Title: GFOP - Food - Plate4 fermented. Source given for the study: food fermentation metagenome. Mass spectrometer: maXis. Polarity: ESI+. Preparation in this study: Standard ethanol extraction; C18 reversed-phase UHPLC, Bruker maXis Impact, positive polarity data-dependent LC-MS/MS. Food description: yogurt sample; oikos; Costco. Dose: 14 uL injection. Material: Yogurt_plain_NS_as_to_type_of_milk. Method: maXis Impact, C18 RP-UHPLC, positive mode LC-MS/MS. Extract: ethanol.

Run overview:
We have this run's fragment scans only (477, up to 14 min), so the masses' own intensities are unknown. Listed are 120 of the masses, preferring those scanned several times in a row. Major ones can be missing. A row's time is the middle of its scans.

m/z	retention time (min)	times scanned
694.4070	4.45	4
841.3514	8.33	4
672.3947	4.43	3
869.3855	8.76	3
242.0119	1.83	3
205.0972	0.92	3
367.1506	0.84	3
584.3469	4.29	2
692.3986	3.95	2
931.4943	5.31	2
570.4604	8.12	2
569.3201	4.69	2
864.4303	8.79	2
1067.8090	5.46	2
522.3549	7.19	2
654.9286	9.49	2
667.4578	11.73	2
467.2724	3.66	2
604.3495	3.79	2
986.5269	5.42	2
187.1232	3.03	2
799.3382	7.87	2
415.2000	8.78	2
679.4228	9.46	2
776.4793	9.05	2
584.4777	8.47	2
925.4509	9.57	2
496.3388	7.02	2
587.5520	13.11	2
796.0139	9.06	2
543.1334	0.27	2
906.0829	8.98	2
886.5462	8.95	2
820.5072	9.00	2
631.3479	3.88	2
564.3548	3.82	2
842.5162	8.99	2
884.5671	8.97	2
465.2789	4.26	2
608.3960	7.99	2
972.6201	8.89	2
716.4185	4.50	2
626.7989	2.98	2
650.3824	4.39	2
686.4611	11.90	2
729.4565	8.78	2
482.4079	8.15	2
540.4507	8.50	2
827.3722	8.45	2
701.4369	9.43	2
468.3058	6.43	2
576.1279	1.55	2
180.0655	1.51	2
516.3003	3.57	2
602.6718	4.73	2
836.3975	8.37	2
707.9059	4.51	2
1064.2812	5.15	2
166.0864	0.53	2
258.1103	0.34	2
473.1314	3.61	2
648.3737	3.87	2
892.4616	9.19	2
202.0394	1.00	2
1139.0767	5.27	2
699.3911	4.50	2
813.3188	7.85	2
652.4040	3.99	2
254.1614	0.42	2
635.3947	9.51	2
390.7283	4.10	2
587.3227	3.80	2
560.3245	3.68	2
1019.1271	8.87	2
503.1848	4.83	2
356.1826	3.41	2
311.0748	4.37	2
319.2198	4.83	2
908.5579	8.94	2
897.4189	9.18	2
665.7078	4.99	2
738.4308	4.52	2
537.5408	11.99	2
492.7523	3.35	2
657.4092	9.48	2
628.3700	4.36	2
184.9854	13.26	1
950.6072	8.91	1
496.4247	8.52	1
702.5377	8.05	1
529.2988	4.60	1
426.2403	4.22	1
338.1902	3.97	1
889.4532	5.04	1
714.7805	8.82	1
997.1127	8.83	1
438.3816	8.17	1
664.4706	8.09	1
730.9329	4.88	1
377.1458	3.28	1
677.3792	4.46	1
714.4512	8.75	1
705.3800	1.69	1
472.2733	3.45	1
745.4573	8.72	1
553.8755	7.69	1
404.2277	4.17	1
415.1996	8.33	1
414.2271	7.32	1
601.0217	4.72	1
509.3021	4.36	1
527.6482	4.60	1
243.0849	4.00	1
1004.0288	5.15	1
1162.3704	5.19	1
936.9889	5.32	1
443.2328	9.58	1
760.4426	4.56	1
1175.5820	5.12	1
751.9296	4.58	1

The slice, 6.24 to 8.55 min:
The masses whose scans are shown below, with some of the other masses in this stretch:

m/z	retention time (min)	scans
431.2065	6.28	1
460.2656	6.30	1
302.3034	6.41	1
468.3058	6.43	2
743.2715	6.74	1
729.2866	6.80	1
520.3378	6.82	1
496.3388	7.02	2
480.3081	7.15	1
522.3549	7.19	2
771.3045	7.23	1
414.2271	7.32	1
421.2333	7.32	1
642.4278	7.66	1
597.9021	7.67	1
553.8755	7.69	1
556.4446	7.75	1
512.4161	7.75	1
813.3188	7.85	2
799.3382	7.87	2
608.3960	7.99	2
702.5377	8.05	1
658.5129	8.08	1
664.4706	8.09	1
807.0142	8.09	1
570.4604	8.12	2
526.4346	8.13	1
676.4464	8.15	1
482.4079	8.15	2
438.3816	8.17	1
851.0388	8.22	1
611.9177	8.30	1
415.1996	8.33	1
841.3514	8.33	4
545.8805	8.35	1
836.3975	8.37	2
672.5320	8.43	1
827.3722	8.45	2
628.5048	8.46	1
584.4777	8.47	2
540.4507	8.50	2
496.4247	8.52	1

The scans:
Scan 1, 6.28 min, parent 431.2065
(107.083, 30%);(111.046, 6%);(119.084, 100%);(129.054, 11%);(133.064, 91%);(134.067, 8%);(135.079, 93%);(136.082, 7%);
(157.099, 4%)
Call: Ion formula probably C24H31O7+.
Fragment ions:
  119.084 C9H11+
  129.054 C6H9O3+
  133.064 C9H9O+
  135.079 C9H11O+

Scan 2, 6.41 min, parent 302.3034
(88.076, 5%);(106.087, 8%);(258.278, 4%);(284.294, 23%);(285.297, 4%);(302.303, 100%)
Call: The ion is C18H40NO2+.
Fragment ions:
  258.278 C16H36NO+
  284.294 C18H38NO+
  302.303 precursor

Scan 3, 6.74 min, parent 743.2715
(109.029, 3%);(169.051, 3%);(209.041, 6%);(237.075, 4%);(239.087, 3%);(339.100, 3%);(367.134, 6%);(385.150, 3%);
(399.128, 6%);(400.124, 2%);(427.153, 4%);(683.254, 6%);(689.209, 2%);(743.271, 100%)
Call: Ion formula probably C32H48NaO18+.
Fragment ions:
  109.029 C6H5O2+
  169.051 C8H9O4+
  209.041 C8H10NaO5+
  743.271 precursor

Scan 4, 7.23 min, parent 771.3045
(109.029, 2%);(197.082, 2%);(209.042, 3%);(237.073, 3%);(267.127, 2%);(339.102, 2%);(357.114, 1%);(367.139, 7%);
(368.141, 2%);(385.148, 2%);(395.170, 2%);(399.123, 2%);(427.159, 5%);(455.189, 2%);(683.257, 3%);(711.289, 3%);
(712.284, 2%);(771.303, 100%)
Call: C34H52NaO18+; most likely C34H52O18 as [M+Na]+. No structure assigned.
Fragment ions:
  109.029 C6H5O2+
  197.082 C10H13O4+
  209.042 C8H10NaO5+
  237.073 C10H14NaO5+
  771.303 precursor

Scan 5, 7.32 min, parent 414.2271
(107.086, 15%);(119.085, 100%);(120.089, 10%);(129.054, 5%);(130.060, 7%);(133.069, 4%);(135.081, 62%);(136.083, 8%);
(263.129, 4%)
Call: C24H32NO5+; most likely C24H28O5 as [M+NH4]+. No structure assigned.
Fragment ions:
  107.086 C8H11+
  119.085 C9H11+
  129.054 C6H9O3+
  135.081 C9H11O+
  263.129 C15H19O4+

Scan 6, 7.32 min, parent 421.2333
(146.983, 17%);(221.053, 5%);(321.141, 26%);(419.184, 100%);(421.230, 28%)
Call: The ion is C18H39NaO7P+. A better scan would help confirm this. Some main peaks are unassigned, so the spectrum may be mixed.

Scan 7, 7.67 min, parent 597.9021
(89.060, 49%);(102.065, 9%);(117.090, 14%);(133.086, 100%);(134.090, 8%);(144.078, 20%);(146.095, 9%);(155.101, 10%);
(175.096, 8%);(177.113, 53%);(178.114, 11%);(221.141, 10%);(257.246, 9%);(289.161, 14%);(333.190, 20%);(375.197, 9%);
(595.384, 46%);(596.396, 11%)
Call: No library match. Formula: undetermined. Fragments with one fitting formula: 102.065 C3H8N3O+, 89.060 C4H9O2+.

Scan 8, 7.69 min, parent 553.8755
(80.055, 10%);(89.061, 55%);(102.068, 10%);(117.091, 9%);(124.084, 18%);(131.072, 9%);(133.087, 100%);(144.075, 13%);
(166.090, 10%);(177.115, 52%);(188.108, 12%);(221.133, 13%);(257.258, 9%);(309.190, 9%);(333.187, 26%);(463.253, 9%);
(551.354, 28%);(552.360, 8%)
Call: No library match. Formula: undetermined. Fragments with one fitting formula: 144.075 C5H10N3O2+, 89.061 C4H9O2+.

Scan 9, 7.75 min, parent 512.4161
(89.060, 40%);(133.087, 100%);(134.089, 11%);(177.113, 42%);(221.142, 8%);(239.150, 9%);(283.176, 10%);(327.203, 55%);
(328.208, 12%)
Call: C26H58NO8+; most likely C26H54O8 as [M+NH4]+. No structure assigned. Class: Organooxygen compounds.
Fragment ions:
  89.060 C4H9O2+
  133.087 C6H13O3+
  239.150 C10H23O6+
  283.176 C12H27O7+
  327.203 C14H31O8+
Chance of each structure for C26H54O8 [M+NH4]+:
  0.38 Dodecylheptaglycol, CCCCCCCCCCCCOCCOCCOCCOCCOCCOCCOCCO
  0.04 CCCCCCCCCCC(C)OCCOCCOCCOCCOCCOCCOCCO (in silico)
  0.04 CCCCCCCC(CCCC)OCCOCCOCCOCCOCCOCCOCCO
  0.54 something else

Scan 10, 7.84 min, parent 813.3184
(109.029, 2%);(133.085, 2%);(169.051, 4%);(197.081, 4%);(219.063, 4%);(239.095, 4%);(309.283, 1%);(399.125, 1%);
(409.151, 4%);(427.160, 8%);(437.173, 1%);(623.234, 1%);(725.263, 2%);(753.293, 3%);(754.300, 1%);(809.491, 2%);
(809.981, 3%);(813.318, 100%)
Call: C36H54NaO19+; most likely C36H54O19 as [M+Na]+. No structure assigned. Class: Organooxygen compounds. A better scan would help confirm this.
Fragment ions:
  109.029 C6H5O2+
  133.085 C6H13O3+
  197.081 C10H13O4+
  409.151 C20H25O9+
  753.293 C34H50NaO17+
  813.318 precursor

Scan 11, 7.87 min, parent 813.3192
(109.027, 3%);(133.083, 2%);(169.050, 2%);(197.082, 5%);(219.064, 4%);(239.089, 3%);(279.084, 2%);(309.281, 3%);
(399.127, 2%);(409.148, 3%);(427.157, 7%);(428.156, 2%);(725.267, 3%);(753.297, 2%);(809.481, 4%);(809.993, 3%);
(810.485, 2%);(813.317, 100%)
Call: C36H54NaO19+; most likely C36H54O19 as [M+Na]+. No structure assigned. Class: Organooxygen compounds.
Fragment ions:
  109.027 C4H6NaO2+
  169.050 C8H9O4+
  197.082 C10H13O4+
  279.084 C12H16NaO6+
  309.281 C20H37O2+
  813.317 precursor

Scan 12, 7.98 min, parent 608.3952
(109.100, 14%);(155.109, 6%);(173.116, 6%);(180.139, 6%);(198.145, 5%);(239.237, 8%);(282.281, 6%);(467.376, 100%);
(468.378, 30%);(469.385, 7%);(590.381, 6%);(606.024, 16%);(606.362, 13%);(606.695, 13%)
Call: The ion is C30H59NO9P+. Class: Glycerophospholipids.
Fragment ions:
  173.116 C9H17O3+
  180.139 C11H18NO+
  239.237 C16H31O+
  282.281 C18H36NO+
  467.376 C28H51O5+
  469.385 C28H53O5+
  590.381 C30H57NO8P+

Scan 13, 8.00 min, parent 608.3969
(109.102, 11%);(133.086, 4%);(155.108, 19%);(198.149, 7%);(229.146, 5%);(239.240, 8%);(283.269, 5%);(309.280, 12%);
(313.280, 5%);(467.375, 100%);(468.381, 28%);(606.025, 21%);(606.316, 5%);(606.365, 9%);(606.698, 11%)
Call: A weak lead: PE 25:1;O, C30H58NO9P, [M+H]+.
Fragment ions:
  109.102 C8H13+
  133.086 C6H13O3+
  155.108 C9H15O2+
  198.149 C11H20NO2+
  309.280 C20H37O2+
  467.375 C28H51O5+
  468.381 C24H55NO5P+

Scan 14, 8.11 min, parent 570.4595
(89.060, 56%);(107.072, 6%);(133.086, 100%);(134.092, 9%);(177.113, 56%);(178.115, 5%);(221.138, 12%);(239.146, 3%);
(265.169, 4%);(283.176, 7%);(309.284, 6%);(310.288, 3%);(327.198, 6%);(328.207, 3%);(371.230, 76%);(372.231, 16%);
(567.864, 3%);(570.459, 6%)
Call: C29H64NO9+; most likely C29H60O9 as [M+NH4]+. No structure assigned. Class: Organooxygen compounds.
Fragment ions:
  89.060 C4H9O2+
  107.072 C4H11O3+
  133.086 C6H13O3+
  221.138 C10H21O5+
  283.176 C12H27O7+
  371.230 C16H35O9+
  570.459 precursor
Chance of each structure for C29H60O9 [M+NH4]+:
  0.26 CCCCCCCCCCCC(C)OCCOCCOCCOCCOCCOCCOCCOCCO
  0.14 CCCCCCCCCCCCCOCCOCCOCCOCCOCCOCCOCCOCCO
  0.04 CCCCCCCCCCC(CC)OCCOCCOCCOCCOCCOCCOCCOCCO (in silico)
  0.03 CCCCCCC(CCCCCC)OCCOCCOCCOCCOCCOCCOCCOCCO (in silico)
  0.53 something else

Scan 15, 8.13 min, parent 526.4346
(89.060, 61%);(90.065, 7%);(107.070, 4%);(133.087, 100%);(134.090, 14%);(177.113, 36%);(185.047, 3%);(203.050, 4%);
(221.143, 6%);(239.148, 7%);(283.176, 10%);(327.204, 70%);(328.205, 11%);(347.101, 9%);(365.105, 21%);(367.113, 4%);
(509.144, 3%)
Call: C27H60NO8+; most likely C27H56O8 as [M+NH4]+. No structure assigned. Class: Organooxygen compounds.
Fragment ions:
  239.148 C10H23O6+
  283.176 C12H27O7+
  327.204 C14H31O8+
Chance of each structure for C27H56O8 [M+NH4]+:
  0.19 CCCCCCCCCCCCCOCCOCCOCCOCCOCCOCCOCCO
  0.10 CCCCCCCCCCCC(C)OCCOCCOCCOCCOCCOCCOCCO (in silico)
  0.71 something else

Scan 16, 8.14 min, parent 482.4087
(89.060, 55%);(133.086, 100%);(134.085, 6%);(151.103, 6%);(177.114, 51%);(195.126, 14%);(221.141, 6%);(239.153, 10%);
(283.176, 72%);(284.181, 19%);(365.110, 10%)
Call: The ion is C25H56NO7+.
Fragment ions:
  283.176 C12H27O7+

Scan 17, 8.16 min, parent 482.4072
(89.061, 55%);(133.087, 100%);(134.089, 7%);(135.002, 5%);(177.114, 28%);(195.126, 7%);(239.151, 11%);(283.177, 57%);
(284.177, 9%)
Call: C25H56NO7+; most likely C25H52O7 as [M+NH4]+. No structure assigned. Class: Organooxygen compounds.
Fragment ions:
  283.177 C12H27O7+
Chance of each structure for C25H52O7 [M+NH4]+:
  0.27 CCCCCCCCCCCCCOCCOCCOCCOCCOCCOCCO
  0.08 CCCCCCCCCCCC(C)OCCOCCOCCOCCOCCOCCO (in silico)
  0.65 something else

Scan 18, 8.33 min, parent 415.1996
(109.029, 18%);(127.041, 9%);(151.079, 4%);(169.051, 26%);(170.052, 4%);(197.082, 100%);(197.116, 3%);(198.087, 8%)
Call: Ion formula probably C20H31O9+.
Fragment ions:
  109.029 C6H5O2+
  197.082 C10H13O4+

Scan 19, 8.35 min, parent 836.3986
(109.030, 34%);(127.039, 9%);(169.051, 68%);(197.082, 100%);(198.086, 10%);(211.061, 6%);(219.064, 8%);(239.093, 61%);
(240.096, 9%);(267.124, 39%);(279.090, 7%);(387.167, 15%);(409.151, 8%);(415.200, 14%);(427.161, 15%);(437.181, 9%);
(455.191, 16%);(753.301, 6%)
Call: [M+NH4]+ of C38H58O19; a weak lead is CC(=O)OCC1(OC2OC(COC(=O)C(C)C)C(OC(=O)C(C)C)C(OC(=O)C(C)C)C2OC(=O)C(C)C)OC(COC(=O)C(C)C)C(OC(C)=O)C1OC(C)=O or something close to it. Class: Organooxygen compounds.
Fragment ions:
  109.030 C6H5O2+
  127.039 C6H7O3+
  169.051 C8H9O4+
  197.082 C10H13O4+
  211.061 C10H11O5+
  219.064 C12H11O4+
  239.093 C12H15O5+
  267.124 C14H19O5+
  409.151 C20H25O9+
  427.161 C20H27O10+
  437.181 C22H29O9+
  455.191 C22H31O10+

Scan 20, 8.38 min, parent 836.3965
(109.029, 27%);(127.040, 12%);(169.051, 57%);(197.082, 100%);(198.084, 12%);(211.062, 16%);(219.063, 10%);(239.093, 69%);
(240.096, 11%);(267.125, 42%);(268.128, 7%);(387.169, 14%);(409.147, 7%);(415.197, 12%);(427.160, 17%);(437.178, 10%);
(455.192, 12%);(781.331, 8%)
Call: The ion is C38H62NO19+.
Fragment ions:
  109.029 C6H5O2+
  127.040 C6H7O3+
  169.051 C8H9O4+
  197.082 C10H13O4+
  239.093 C12H15O5+
  409.147 C20H25O9+
  415.197 C20H31O9+
  427.160 C20H27O10+
  455.192 C22H31O10+

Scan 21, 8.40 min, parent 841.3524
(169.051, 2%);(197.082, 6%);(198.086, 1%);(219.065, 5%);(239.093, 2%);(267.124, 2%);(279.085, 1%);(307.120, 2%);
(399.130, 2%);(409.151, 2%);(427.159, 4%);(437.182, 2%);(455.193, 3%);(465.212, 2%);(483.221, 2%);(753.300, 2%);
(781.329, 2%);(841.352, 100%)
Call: Elutes with scan 19, and the two masses fit one molecule, C38H58O19, as [M+NH4]+ there and [M+Na]+ here. So this ion is probably C38H58NaO19+.
Fragment ions:
  197.082 C10H13O4+
  219.065 C12H11O4+
  239.093 C12H15O5+
  267.124 C14H19O5+
  307.120 C16H19O6+
  455.193 C22H31O10+
  841.352 precursor

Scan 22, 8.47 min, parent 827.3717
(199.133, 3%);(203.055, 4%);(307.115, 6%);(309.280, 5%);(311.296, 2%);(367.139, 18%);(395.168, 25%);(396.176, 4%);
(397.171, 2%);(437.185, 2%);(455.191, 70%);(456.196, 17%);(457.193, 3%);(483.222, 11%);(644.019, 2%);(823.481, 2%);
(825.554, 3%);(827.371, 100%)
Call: C38H60NaO18+; most likely C38H60O18 as [M+Na]+. No structure assigned. Class: Organooxygen compounds.
Fragment ions:
  203.055 C8H11O6+
  309.280 C20H37O2+
  827.371 precursor
Chance of each structure for C38H60O18 [M+Na]+:
  0.12 CCCC(=O)OCC1OC(COC(=O)CCC)(OC2OC(CO)C(OC(=O)CCC)C(OC(=O)CCC)C2OC(=O)CCC)C(OC(C)=O)C1OC(=O)CCC
  0.03 CC(=O)OCC1OC(OC2(CO)OC(COC(=O)C(C)C)C(OC(=O)C(C)C)C2OC(=O)C(C)C)C(OC(=O)C(C)C)C(OC(=O)C(C)C)C1OC(=O)C(C)C (in silico)
  0.85 something else

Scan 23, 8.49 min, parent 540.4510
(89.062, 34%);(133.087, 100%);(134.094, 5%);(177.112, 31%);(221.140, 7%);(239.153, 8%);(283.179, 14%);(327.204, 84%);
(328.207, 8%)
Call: C28H62NO8+; most likely C28H58O8 as [M+NH4]+. No structure assigned. Class: Organooxygen compounds.
Fragment ions:
  327.204 C14H31O8+
Chance of each structure for C28H58O8 [M+NH4]+:
  0.51 CCCCCCCCCCCCCCOCCOCCOCCOCCOCCOCCOCCO
  0.03 CCCCCCCCCCCCC(C)OCCOCCOCCOCCOCCOCCOCCO (in silico)
  0.46 something else

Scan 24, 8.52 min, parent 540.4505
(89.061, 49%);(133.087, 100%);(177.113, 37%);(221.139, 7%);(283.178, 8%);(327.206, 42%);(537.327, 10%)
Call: [M+NH4]+ of C28H58O8; a weak lead is CCCCCCCCCCCCCCOCCOCCOCCOCCOCCOCCOCCO or something close to it.

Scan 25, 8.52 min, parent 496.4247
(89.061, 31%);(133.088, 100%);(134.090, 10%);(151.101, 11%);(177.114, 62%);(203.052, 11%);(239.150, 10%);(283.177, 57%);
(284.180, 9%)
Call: The ion is C26H58NO7+.
Fragment ions:
  239.150 C10H23O6+
  283.177 C12H27O7+

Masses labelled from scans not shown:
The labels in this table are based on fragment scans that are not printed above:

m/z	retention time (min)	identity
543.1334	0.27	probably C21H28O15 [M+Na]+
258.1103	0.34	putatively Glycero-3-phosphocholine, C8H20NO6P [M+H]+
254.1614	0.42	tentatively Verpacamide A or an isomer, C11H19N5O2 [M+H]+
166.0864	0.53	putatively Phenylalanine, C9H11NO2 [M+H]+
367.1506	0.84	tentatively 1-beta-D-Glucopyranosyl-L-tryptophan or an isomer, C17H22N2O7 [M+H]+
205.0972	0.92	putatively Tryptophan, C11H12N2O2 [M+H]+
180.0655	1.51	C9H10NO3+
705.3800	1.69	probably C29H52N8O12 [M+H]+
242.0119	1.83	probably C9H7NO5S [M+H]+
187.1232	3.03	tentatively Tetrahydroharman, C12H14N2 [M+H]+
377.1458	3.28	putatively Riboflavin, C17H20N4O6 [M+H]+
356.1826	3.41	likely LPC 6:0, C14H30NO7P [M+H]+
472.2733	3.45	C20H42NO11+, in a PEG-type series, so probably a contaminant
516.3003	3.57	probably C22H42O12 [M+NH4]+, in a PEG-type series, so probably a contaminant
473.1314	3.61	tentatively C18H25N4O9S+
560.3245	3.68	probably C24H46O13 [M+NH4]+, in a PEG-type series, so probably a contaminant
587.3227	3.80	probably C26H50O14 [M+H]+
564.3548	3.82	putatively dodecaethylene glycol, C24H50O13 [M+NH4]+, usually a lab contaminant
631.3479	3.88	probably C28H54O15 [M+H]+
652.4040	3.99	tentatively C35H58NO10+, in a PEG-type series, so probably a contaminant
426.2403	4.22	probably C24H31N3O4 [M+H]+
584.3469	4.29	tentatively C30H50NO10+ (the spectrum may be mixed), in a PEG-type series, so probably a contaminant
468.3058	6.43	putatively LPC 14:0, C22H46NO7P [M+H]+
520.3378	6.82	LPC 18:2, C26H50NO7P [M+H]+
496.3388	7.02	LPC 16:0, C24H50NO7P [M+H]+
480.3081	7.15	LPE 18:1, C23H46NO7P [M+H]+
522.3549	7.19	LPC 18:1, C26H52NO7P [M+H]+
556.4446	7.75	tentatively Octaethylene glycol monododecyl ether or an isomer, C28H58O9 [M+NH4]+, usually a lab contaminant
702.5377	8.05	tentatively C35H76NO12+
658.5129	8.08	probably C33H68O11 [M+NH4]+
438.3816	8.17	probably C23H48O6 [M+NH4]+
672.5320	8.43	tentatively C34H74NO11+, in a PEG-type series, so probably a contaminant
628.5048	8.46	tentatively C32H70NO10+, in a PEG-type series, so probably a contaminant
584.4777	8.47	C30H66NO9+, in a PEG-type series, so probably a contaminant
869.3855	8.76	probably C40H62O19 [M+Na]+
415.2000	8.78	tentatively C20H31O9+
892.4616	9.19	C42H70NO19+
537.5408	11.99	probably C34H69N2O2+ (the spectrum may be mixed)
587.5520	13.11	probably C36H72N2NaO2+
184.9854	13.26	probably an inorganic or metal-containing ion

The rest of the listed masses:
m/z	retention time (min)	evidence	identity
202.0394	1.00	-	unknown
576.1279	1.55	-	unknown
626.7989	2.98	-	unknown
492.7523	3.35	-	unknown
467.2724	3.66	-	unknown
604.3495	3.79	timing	probably [M+NH4]+ of the molecule that gives 587.3227 (C26H50O14)
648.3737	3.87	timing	probably [M+NH4]+ of the molecule that gives 631.3479 (C28H54O15)
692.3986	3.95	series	probably a PEG-type polymer or detergent, one of a series 44.026 Da apart in neutral mass
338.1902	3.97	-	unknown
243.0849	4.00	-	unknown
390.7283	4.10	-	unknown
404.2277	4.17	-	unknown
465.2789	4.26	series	probably a PEG-type polymer or detergent, one of a series 44.026 Da apart in neutral mass
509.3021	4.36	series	probably a PEG-type polymer or detergent, one of a series 44.026 Da apart in neutral mass
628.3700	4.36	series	probably a PEG-type polymer or detergent, one of a series 44.026 Da apart in neutral mass
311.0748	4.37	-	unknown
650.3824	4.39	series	probably a PEG-type polymer or detergent, one of a series 44.026 Da apart in neutral mass
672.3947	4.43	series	probably a PEG-type polymer or detergent, one of a series 44.026 Da apart in neutral mass
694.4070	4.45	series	probably a PEG-type polymer or detergent, one of a series 44.026 Da apart in neutral mass
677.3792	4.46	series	probably a PEG-type polymer or detergent, one of a series 44.026 Da apart in neutral mass
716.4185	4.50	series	probably a PEG-type polymer or detergent, one of a series 44.026 Da apart in neutral mass
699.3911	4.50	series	probably a PEG-type polymer or detergent, one of a series 44.026 Da apart in neutral mass
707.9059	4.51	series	probably a PEG-type polymer or detergent, one of a series 44.026 Da apart in neutral mass
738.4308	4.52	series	probably a PEG-type polymer or detergent, one of a series 44.026 Da apart in neutral mass
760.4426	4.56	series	probably a PEG-type polymer or detergent, one of a series 44.026 Da apart in neutral mass
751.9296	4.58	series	probably a PEG-type polymer or detergent, one of a series 44.026 Da apart in neutral mass
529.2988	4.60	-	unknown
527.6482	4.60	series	probably a PEG-type polymer or detergent, one of a series 44.026 Da apart in neutral mass
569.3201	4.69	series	probably a PEG-type polymer or detergent, one of a series 44.026 Da apart in neutral mass
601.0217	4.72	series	probably a PEG-type polymer or detergent, one of a series 44.026 Da apart in neutral mass
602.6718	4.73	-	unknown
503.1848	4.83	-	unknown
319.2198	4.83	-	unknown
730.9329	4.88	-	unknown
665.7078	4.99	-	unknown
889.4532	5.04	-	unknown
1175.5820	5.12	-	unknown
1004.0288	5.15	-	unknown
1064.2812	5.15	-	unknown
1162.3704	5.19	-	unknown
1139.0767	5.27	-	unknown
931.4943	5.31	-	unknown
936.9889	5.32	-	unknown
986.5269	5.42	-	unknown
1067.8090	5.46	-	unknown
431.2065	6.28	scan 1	tentatively C24H31O7+
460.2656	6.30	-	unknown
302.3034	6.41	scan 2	C18H40NO2+
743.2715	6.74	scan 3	tentatively C32H48NaO18+
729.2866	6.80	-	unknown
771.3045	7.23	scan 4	probably C34H52O18 [M+Na]+
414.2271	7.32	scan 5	probably C24H28O5 [M+NH4]+
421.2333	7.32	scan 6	probably C18H39NaO7P+ (the spectrum may be mixed)
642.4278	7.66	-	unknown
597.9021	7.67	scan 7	unknown
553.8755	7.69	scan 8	unknown
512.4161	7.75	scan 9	probably C26H54O8 [M+NH4]+
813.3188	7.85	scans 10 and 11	probably C36H54O19 [M+Na]+
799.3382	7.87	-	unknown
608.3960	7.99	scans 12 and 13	tentatively PE 25:1;O, C30H58NO9P [M+H]+
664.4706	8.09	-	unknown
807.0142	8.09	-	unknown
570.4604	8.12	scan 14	probably C29H60O9 [M+NH4]+
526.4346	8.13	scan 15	probably C27H56O8 [M+NH4]+
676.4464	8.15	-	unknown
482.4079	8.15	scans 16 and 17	probably C25H52O7 [M+NH4]+
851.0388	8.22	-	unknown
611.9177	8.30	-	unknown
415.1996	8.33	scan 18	tentatively C20H31O9+
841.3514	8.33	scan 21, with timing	probably [M+Na]+ of the molecule that gives 836.3975 (C38H58O19)
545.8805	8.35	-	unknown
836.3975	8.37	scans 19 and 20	tentatively CC(=O)OCC1(OC2OC(COC(=O)C(C)C)C(OC(=O)C(C)C)C(OC(=O)C(C)C)C2OC(=O)C(C)C)OC(COC(=O)C(C)C)C(OC(C)=O)C1OC(C)=O or an isomer, C38H58O19 [M+NH4]+
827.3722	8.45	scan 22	probably C38H60O18 [M+Na]+
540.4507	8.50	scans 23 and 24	tentatively CCCCCCCCCCCCCCOCCOCCOCCOCCOCCOCCOCCO or an isomer, C28H58O8 [M+NH4]+, usually a lab contaminant
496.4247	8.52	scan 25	C26H58NO7+, in a PEG-type series, so probably a contaminant
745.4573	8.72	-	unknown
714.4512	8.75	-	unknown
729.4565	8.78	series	probably a PEG-type polymer or detergent, one of a series 44.026 Da apart in neutral mass
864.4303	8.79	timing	probably [M+NH4]+ of the molecule that gives 869.3855 (C40H62O19)
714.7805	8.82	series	probably a PEG-type polymer or detergent, one of a series 44.026 Da apart in neutral mass
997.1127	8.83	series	probably a PEG-type polymer or detergent, one of a series 44.026 Da apart in neutral mass
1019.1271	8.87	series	probably a PEG-type polymer or detergent, one of a series 44.026 Da apart in neutral mass
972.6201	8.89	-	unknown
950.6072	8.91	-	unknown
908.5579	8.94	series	probably a PEG-type polymer or detergent, one of a series 44.026 Da apart in neutral mass
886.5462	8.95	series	probably a PEG-type polymer or detergent, one of a series 44.026 Da apart in neutral mass
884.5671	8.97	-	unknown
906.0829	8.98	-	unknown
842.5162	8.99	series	probably a PEG-type polymer or detergent, one of a series 44.026 Da apart in neutral mass
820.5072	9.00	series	probably a PEG-type polymer or detergent, one of a series 44.026 Da apart in neutral mass
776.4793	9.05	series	probably a PEG-type polymer or detergent, one of a series 44.026 Da apart in neutral mass
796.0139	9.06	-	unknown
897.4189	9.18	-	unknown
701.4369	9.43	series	probably a PEG-type polymer or detergent, one of a series 44.026 Da apart in neutral mass
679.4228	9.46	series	probably a PEG-type polymer or detergent, one of a series 44.026 Da apart in neutral mass
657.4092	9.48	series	probably a PEG-type polymer or detergent, one of a series 44.026 Da apart in neutral mass
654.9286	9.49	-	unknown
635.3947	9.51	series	probably a PEG-type polymer or detergent, one of a series 44.026 Da apart in neutral mass
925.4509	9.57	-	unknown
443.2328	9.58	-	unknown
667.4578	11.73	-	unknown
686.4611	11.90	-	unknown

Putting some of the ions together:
- At 3.80 min, 2 masses probably come from one molecule, C26H50O14: 587.3227 [M+H]+ and 604.3495 [M+NH4]+.
- At 3.88 min, 2 masses probably come from one molecule, C28H54O15: 631.3479 [M+H]+ and 648.3737 [M+NH4]+.
- At 8.37 min, 2 masses probably come from one molecule, tentatively CC(=O)OCC1(OC2OC(COC(=O)C(C)C)C(OC(=O)C(C)C)C(OC(=O)C(C)C)C2OC(=O)C(C)C)OC(COC(=O)C(C)C)C(OC(C)=O)C1OC(C)=O or an isomer (C38H58O19): 836.3975 [M+NH4]+ and 841.3514 [M+Na]+.
- At 8.76 min, 2 masses probably come from one molecule, C40H62O19: 869.3855 [M+Na]+ and 864.4303 [M+NH4]+.